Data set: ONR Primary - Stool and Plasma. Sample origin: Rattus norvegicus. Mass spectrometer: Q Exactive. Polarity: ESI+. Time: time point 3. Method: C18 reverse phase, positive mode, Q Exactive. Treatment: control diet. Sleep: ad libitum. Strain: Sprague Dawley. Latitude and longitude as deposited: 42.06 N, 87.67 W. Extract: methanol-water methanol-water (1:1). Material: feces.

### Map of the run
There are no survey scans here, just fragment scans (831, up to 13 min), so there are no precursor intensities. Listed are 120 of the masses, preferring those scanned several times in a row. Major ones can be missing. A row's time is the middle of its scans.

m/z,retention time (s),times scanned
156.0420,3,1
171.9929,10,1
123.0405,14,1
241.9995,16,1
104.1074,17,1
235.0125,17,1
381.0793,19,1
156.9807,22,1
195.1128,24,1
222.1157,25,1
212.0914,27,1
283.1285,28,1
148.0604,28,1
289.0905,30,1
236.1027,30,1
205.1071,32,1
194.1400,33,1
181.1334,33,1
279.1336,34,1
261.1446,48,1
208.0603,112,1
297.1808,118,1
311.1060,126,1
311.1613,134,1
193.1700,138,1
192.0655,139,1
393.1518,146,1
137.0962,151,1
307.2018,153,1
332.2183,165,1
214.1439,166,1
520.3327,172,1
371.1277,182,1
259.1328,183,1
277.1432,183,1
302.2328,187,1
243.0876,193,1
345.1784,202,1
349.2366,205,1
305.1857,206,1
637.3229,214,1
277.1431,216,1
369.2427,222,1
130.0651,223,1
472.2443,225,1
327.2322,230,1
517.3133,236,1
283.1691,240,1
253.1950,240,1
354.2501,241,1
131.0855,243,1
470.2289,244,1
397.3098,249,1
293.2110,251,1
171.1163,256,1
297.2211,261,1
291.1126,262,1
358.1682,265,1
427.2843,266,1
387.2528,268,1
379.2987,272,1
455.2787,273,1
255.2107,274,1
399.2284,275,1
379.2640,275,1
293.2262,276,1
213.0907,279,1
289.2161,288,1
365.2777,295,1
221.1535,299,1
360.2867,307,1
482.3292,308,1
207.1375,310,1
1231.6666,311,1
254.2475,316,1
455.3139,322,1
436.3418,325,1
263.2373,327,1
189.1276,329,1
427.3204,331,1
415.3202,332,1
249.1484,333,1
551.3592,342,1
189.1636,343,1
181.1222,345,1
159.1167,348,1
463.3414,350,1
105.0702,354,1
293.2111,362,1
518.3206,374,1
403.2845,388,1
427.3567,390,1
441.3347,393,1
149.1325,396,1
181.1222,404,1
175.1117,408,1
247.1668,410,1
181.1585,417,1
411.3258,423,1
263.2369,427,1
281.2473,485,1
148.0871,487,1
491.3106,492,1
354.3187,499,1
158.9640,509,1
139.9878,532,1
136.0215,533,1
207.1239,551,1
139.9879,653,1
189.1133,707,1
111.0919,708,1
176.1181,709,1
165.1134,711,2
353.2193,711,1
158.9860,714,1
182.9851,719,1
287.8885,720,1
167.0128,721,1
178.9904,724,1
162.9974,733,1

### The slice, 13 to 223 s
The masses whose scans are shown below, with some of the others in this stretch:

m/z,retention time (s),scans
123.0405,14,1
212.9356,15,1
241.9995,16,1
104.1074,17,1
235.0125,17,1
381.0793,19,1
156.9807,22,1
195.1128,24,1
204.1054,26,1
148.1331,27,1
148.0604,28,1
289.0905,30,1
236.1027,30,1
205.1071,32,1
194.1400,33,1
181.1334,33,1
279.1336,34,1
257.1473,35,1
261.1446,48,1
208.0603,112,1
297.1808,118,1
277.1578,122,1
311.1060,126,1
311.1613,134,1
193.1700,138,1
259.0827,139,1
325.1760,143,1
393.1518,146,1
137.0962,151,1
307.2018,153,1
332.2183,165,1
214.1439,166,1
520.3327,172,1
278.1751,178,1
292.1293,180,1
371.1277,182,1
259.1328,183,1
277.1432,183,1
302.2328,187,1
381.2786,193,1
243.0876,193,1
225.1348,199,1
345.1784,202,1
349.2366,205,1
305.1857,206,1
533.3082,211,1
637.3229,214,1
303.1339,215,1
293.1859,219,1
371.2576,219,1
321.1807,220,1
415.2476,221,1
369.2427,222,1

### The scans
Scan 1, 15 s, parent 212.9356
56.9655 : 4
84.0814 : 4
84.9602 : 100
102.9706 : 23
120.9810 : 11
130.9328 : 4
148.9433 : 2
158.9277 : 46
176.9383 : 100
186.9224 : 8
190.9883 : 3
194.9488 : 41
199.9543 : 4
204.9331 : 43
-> Reads as inorganic or metal-containing ion. (p = 0.80)

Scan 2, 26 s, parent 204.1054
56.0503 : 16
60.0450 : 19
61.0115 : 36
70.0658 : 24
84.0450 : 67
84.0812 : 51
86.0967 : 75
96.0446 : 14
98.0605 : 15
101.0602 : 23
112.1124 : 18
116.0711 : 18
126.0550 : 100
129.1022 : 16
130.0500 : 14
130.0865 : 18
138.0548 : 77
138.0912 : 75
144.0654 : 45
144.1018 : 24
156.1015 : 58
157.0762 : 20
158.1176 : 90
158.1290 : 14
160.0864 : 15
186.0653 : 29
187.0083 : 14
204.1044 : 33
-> Best ion formula, uncertain: C9H18NO2S+. The call may need more than this one scan. (p = 0.75).
Structure candidates for C9H17NO2S [M+H]+, most likely first:
  2-pentyl-1,3-thiazolidine-4-carboxylic acid, CCCCCC1NC(C(=O)O)CS1, p=0.13
  2-pentan-2-yl-1,3-thiazolidine-4-carboxylic acid, CCCC(C)C1NC(C(=O)O)CS1, p=0.06
  CCC(C)CC1NC(C(=O)O)CS1 (in silico), p=0.03
  other, p=0.78
Peaks:
  204.1044 C9H18NO2S+ precursor
  158.1176 C8H16NO2+ loss of CH2S
  156.1015 C8H14NO2+ loss of CH4S
  144.1018 C7H14NO2+ loss of C2H4S
  138.0912 C8H12NO+
  130.0865 C6H12NO2+ loss of C3H6S
  126.0550 C6H8NO2+
  116.0711 C5H10NO2+ loss of C4H8S
  112.1124 C7H14N+ loss of C2H4O2S
  101.0602 C5H9O2+
  98.0605 C5H8NO+
  96.0446 C5H6NO+
  86.0967 C5H12N+
  84.0812 C5H10N+
  84.0450 C4H6NO+
  70.0658 C4H8N+
  61.0115 C2H5S+
  60.0450 C2H6NO+
  56.0503 C3H6N+

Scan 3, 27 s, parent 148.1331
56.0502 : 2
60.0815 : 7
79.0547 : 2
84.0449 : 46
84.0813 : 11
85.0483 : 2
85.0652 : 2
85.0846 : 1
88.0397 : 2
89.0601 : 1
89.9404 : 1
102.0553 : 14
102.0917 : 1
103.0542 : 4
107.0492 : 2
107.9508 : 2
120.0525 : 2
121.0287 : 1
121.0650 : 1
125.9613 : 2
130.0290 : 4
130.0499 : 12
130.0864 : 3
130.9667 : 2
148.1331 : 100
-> Best ion formula, uncertain: C7H18NO2+.

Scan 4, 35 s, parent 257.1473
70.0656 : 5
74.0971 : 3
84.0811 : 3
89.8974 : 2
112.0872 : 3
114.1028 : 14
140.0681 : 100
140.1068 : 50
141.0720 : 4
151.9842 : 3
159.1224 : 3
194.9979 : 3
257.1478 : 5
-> Ion formula C10H22N2NaO4+; adduct and structure open. (p = 0.97).
Peaks:
  257.1478 C10H22N2NaO4+ precursor
  140.1068 C8H14NO+
  140.0681 C5H11NNaO2+
  70.0656 C4H8N+

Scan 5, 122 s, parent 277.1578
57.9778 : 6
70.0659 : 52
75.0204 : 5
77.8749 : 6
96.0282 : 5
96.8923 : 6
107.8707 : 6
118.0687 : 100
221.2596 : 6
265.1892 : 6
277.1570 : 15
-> C12H25N2O3S+; most likely C12H24N2O3S as [M+H]+. No structure assigned. This scan alone may not settle the call. (p = 0.92).
Peaks:
  277.1570 C12H25N2O3S+ precursor
  118.0687 C5H12NS+
  70.0659 C4H8N+

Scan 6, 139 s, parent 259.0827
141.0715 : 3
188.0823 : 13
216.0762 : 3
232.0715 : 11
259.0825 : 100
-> C12H11N4O3+; most likely C12H10N4O3 as [M+H]+. No structure assigned. (p = 0.97).
Structure candidates for C12H10N4O3 [M+H]+, most likely first:
  8-methoxy-7-methyl-1H-benzo[g]pteridine-2,4-dione, COc1cc2nc3[nH]c(=O)[nH]c(=O)c3nc2cc1C, p=0.09
  11-hydroxylumichrome, Cc1cc2nc3[nH]c(=O)[nH]c(=O)c3nc2cc1CO, p=0.07
  other, p=0.84
Peaks:
  259.0825 C12H11N4O3+ precursor
  232.0715 C11H10N3O3+ loss of HCN
  216.0762 C11H10N3O2+ loss of HNCO
  188.0823 C10H10N3O+ loss of C2HNO2

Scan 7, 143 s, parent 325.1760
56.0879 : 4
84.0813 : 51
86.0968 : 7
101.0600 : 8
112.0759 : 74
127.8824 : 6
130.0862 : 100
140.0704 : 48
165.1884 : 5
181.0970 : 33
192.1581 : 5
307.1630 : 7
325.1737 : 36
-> Best ion formula, uncertain: C16H25N2O5+. (p = 0.63).
Peaks:
  325.1737 C16H25N2O5+ precursor
  181.0970 C9H13N2O2+
  140.0704 C7H10NO2+
  130.0862 C6H12NO2+
  112.0759 C6H10NO+
  101.0600 C5H9O2+
  86.0968 C5H12N+
  84.0813 C5H10N+

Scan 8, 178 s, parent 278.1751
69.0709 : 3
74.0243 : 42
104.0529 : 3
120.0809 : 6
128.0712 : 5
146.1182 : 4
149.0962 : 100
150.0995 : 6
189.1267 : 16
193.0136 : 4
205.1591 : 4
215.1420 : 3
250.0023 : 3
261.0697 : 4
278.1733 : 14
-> Ion formula C16H24NO3+; adduct and structure open. (p = 0.99).
Peaks:
  278.1733 C16H24NO3+ precursor
  189.1267 C13H17O+ loss of C3H7NO2
  149.0962 C10H13O+
  146.1182 C7H16NO2+
  128.0712 C6H10NO2+
  120.0809 C8H10N+
  74.0243 C2H4NO2+

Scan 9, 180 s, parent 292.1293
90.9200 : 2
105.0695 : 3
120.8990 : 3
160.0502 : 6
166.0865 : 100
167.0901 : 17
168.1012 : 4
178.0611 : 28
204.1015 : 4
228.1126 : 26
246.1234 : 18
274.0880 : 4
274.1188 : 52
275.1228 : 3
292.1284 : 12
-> C14H18N3O4+; most likely C14H17N3O4 as [M+H]+. No structure assigned. (p = 0.90).
Peaks:
  292.1284 C14H18N3O4+ precursor
  274.1188 C14H16N3O3+ loss of H2O
  246.1234 C13H16N3O2+ loss of CH2O2
  228.1126 C13H14N3O+ loss of CH2O2 + H2O
  204.1015 C12H14NO2+ loss of C2H4N2O2
  178.0611 C8H8N3O2+
  168.1012 C9H14NO2+
  166.0865 C9H12NO2+
  160.0502 C8H6N3O+

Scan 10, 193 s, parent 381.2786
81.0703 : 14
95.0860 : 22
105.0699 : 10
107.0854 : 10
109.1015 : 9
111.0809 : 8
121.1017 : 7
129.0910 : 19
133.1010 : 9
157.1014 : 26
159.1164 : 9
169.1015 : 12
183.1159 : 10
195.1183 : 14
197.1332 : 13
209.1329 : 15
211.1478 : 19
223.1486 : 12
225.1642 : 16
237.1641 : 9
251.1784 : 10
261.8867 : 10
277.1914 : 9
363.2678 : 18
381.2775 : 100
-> Ion formula C26H37O2+; adduct and structure open. (p = 0.99).
Peaks:
  381.2775 C26H37O2+ precursor
  363.2678 C26H35O+ loss of H2O
  237.1641 C18H21+
  225.1642 C17H21+
  223.1486 C17H19+
  211.1478 C16H19+
  209.1329 C16H17+
  197.1332 C15H17+
  169.1015 C13H13+
  159.1164 C12H15+
  157.1014 C12H13+
  133.1010 C10H13+
  129.0910 C7H13O2+
  121.1017 C9H13+
  111.0809 C7H11O+
  109.1015 C8H13+
  107.0854 C8H11+
  105.0699 C8H9+
  95.0860 C7H11+
  81.0703 C6H9+

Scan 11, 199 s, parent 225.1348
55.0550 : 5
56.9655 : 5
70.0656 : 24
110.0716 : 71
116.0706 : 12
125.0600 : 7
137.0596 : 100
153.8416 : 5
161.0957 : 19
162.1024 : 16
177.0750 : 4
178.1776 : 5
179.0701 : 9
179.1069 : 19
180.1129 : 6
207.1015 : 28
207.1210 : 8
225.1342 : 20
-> C10H17N4O2+; most likely C10H16N4O2 as [M+H]+. No structure assigned. (p = 0.98).
Peaks:
  225.1342 C10H17N4O2+ precursor
  207.1015 C10H13N3O2+•
  162.1024 C9H12N3+ loss of CH5NO2
  161.0957 C9H11N3+•
  137.0596 C8H9O2+ loss of C2H8N4
  125.0600 C7H9O2+
  116.0706 C5H10NO2+
  110.0716 C5H8N3+
  70.0656 C4H8N+
  55.0550 C4H7+

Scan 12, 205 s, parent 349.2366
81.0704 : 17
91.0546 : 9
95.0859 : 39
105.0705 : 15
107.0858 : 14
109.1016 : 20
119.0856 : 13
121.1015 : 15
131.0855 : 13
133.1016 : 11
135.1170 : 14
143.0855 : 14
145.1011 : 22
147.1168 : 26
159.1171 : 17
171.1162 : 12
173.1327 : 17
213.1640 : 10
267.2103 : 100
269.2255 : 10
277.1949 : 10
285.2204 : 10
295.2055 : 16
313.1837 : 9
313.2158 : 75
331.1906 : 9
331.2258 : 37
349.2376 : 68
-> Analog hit: 12-Ketolithocholic acid | CC(CCC(=O)O)C1CCC2C3CCC4CC(O)CCC4(C)C3CC(=O)C12C | [M+H]+ | delta -42.0470 | -C3H6. Formula C21H32O4, [M+H]+. Treat the relationship as a lead only.
Peaks:
  349.2376 C21H33O4+ precursor
  313.2158 C21H29O2+ loss of 2 H2O
  295.2055 C21H27O+ loss of 3 H2O
  277.1949 C21H25+
  267.2103 C20H27+
  213.1640 C16H21+
  173.1327 C13H17+
  171.1162 C13H15+
  159.1171 C12H15+
  147.1168 C11H15+
  145.1011 C11H13+
  143.0855 C11H11+
  135.1170 C10H15+
  133.1016 C10H13+
  131.0855 C10H11+
  121.1015 C9H13+
  119.0856 C9H11+
  109.1016 C8H13+
  107.0858 C8H11+
  105.0705 C8H9+
  95.0859 C7H11+
  91.0546 C7H7+
  81.0704 C6H9+

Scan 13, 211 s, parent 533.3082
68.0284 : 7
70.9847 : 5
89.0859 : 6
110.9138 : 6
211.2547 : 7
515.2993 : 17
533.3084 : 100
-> Best ion formula, uncertain: C28H46NaO8+.

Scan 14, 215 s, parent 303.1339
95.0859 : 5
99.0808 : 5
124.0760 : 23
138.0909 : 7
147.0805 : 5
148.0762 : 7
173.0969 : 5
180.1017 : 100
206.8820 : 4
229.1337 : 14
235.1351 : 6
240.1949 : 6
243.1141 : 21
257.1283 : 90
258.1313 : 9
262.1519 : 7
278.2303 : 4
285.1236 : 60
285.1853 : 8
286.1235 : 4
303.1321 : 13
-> C16H19N2O4+; most likely C16H18N2O4 as [M+H]+. No structure assigned. (p = 0.91).
Structure candidates for C16H18N2O4 [M+H]+, most likely first:
  C=CC1=C(C)C(=CC2=C(C)C(CCC(=O)O)C(=O)N2)NC1=O, p=0.17
  other, p=0.83
Peaks:
  303.1321 C16H19N2O4+ precursor
  285.1236 C16H17N2O3+ loss of H2O
  257.1283 C15H17N2O2+ loss of CH2O2
  243.1141 C14H15N2O2+ loss of C2H4O2
  229.1337 C14H17N2O+ loss of C2H2O3
  180.1017 C10H14NO2+
  173.0969 C12H13O+
  148.0762 C9H10NO+
  147.0805 C10H11O+
  138.0909 C8H12NO+
  124.0760 C7H10NO+
  99.0808 C6H11O+
  95.0859 C7H11+

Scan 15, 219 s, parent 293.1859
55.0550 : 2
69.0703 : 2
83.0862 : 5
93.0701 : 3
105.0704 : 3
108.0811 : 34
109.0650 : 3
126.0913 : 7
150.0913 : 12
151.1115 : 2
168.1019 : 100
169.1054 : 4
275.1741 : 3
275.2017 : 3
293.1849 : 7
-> Ion formula C16H25N2O3+; adduct and structure open. (p = 0.98).
Peaks:
  293.1849 C16H25N2O3+ precursor
  168.1019 C9H14NO2+
  150.0913 C9H12NO+
  126.0913 C7H12NO+
  108.0811 C7H10N+
  83.0862 C6H11+

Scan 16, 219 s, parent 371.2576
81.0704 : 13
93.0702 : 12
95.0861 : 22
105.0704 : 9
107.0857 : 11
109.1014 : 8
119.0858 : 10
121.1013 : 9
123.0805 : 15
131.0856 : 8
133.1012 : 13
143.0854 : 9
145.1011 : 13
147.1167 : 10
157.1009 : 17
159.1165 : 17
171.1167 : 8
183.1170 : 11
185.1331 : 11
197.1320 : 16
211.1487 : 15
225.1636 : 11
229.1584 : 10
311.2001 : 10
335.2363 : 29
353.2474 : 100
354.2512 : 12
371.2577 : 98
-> Ion formula C24H35O3+; adduct and structure open. (p = 1.00).
Peaks:
  371.2577 C24H35O3+ precursor
  353.2474 C24H33O2+ loss of H2O
  335.2363 C24H31O+ loss of 2 H2O
  311.2001 C21H27O2+ loss of C3H8O
  229.1584 C16H21O+
  225.1636 C17H21+
  211.1487 C16H19+
  197.1320 C15H17+
  185.1331 C14H17+
  183.1170 C14H15+
  171.1167 C13H15+
  159.1165 C12H15+
  157.1009 C12H13+
  147.1167 C11H15+
  145.1011 C11H13+
  143.0854 C11H11+
  133.1012 C10H13+
  131.0856 C10H11+
  123.0805 C8H11O+
  121.1013 C9H13+
  119.0858 C9H11+
  109.1014 C8H13+
  107.0857 C8H11+
  105.0704 C8H9+
  95.0861 C7H11+
  93.0702 C7H9+
  81.0704 C6H9+

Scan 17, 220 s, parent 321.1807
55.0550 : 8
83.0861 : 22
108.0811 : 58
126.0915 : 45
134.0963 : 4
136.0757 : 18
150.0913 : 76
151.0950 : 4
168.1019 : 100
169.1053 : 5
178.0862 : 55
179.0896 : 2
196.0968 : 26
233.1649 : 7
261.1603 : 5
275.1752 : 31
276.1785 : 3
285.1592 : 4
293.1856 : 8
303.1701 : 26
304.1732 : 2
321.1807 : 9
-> C17H25N2O4+; most likely C17H24N2O4 as [M+H]+. No structure assigned. (p = 0.92).
Peaks:
  321.1807 C17H25N2O4+ precursor
  303.1701 C17H23N2O3+ loss of H2O
  293.1856 C16H25N2O3+ loss of CO
  275.1752 C16H23N2O2+ loss of CH2O2
  261.1603 C15H21N2O2+ loss of C2H4O2
  233.1649 C14H21N2O+ loss of C3H4O3
  196.0968 C10H14NO3+
  178.0862 C10H12NO2+
  168.1019 C9H14NO2+
  150.0913 C9H12NO+
  136.0757 C8H10NO+
  126.0915 C7H12NO+
  108.0811 C7H10N+
  83.0861 C6H11+
  55.0550 C4H7+

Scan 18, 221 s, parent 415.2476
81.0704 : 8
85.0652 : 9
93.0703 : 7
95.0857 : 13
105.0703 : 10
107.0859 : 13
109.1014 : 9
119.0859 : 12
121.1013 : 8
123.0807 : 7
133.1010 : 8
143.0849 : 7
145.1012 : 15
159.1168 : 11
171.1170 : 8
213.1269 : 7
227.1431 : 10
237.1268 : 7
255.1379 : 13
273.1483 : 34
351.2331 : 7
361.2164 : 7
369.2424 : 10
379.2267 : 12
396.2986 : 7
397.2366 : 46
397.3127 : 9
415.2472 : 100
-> Ion formula C25H35O5+; adduct and structure open. (p = 0.98).
Peaks:
  415.2472 C25H35O5+ precursor
  397.2366 C25H33O4+ loss of H2O
  379.2267 C25H31O3+ loss of 2 H2O
  369.2424 C24H33O3+ loss of CH2O2
  361.2164 C25H29O2+ loss of 3 H2O
  351.2331 C24H31O2+ loss of CH2O2 + H2O
  273.1483 C17H21O3+
  255.1379 C17H19O2+
  237.1268 C17H17O+
  227.1431 C16H19O+
  213.1269 C15H17O+
  171.1170 C13H15+
  159.1168 C12H15+
  145.1012 C11H13+
  143.0849 C11H11+
  133.1010 C10H13+
  123.0807 C8H11O+
  121.1013 C9H13+
  119.0859 C9H11+
  109.1014 C8H13+
  107.0859 C8H11+
  105.0703 C8H9+
  95.0857 C7H11+
  93.0703 C7H9+
  85.0652 C5H9O+
  81.0704 C6H9+

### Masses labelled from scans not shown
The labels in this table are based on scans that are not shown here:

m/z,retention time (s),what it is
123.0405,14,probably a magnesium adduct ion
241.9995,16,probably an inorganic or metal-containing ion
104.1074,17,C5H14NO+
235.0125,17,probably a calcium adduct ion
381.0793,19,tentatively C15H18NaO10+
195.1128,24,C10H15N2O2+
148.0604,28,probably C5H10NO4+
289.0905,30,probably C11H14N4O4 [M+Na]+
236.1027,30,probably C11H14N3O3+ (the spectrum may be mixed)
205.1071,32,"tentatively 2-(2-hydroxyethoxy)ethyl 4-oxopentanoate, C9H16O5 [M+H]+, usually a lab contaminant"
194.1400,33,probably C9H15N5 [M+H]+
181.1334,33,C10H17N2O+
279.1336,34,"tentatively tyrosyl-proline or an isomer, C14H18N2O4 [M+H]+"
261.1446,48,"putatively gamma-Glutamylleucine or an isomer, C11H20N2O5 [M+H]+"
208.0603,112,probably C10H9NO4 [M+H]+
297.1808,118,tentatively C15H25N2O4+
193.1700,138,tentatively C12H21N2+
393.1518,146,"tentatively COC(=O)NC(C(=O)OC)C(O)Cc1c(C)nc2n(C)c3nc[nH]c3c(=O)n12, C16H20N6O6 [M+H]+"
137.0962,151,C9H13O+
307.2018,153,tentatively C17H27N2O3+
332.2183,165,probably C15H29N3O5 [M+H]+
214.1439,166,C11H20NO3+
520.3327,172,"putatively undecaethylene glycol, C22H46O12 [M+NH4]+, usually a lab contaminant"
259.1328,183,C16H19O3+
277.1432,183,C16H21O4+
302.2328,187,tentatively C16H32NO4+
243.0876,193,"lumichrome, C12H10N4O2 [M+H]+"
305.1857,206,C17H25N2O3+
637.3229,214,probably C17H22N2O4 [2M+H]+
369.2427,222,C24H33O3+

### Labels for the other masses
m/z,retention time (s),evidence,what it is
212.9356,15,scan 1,probably an inorganic or metal-containing ion
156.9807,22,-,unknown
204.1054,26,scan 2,tentatively C9H18NO2S+
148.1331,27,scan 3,tentatively C7H18NO2+
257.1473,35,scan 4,C10H22N2NaO4+
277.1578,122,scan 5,probably C12H24N2O3S [M+H]+
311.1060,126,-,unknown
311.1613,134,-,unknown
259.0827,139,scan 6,probably C12H10N4O3 [M+H]+
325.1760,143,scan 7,tentatively C16H25N2O5+
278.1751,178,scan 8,C16H24NO3+
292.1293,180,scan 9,probably C14H17N3O4 [M+H]+
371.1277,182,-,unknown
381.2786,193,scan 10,C26H37O2+
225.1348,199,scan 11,probably C10H16N4O2 [M+H]+
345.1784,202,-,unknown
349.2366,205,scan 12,probably C21H32O4 [M+H]+
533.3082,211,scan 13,tentatively C28H46NaO8+
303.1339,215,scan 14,probably C16H18N2O4 [M+H]+
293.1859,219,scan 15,C16H25N2O3+
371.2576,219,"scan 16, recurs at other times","C24H35O3+ (perhaps background, or a peak's tail)"
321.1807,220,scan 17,probably C17H24N2O4 [M+H]+
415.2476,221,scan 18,C25H35O5+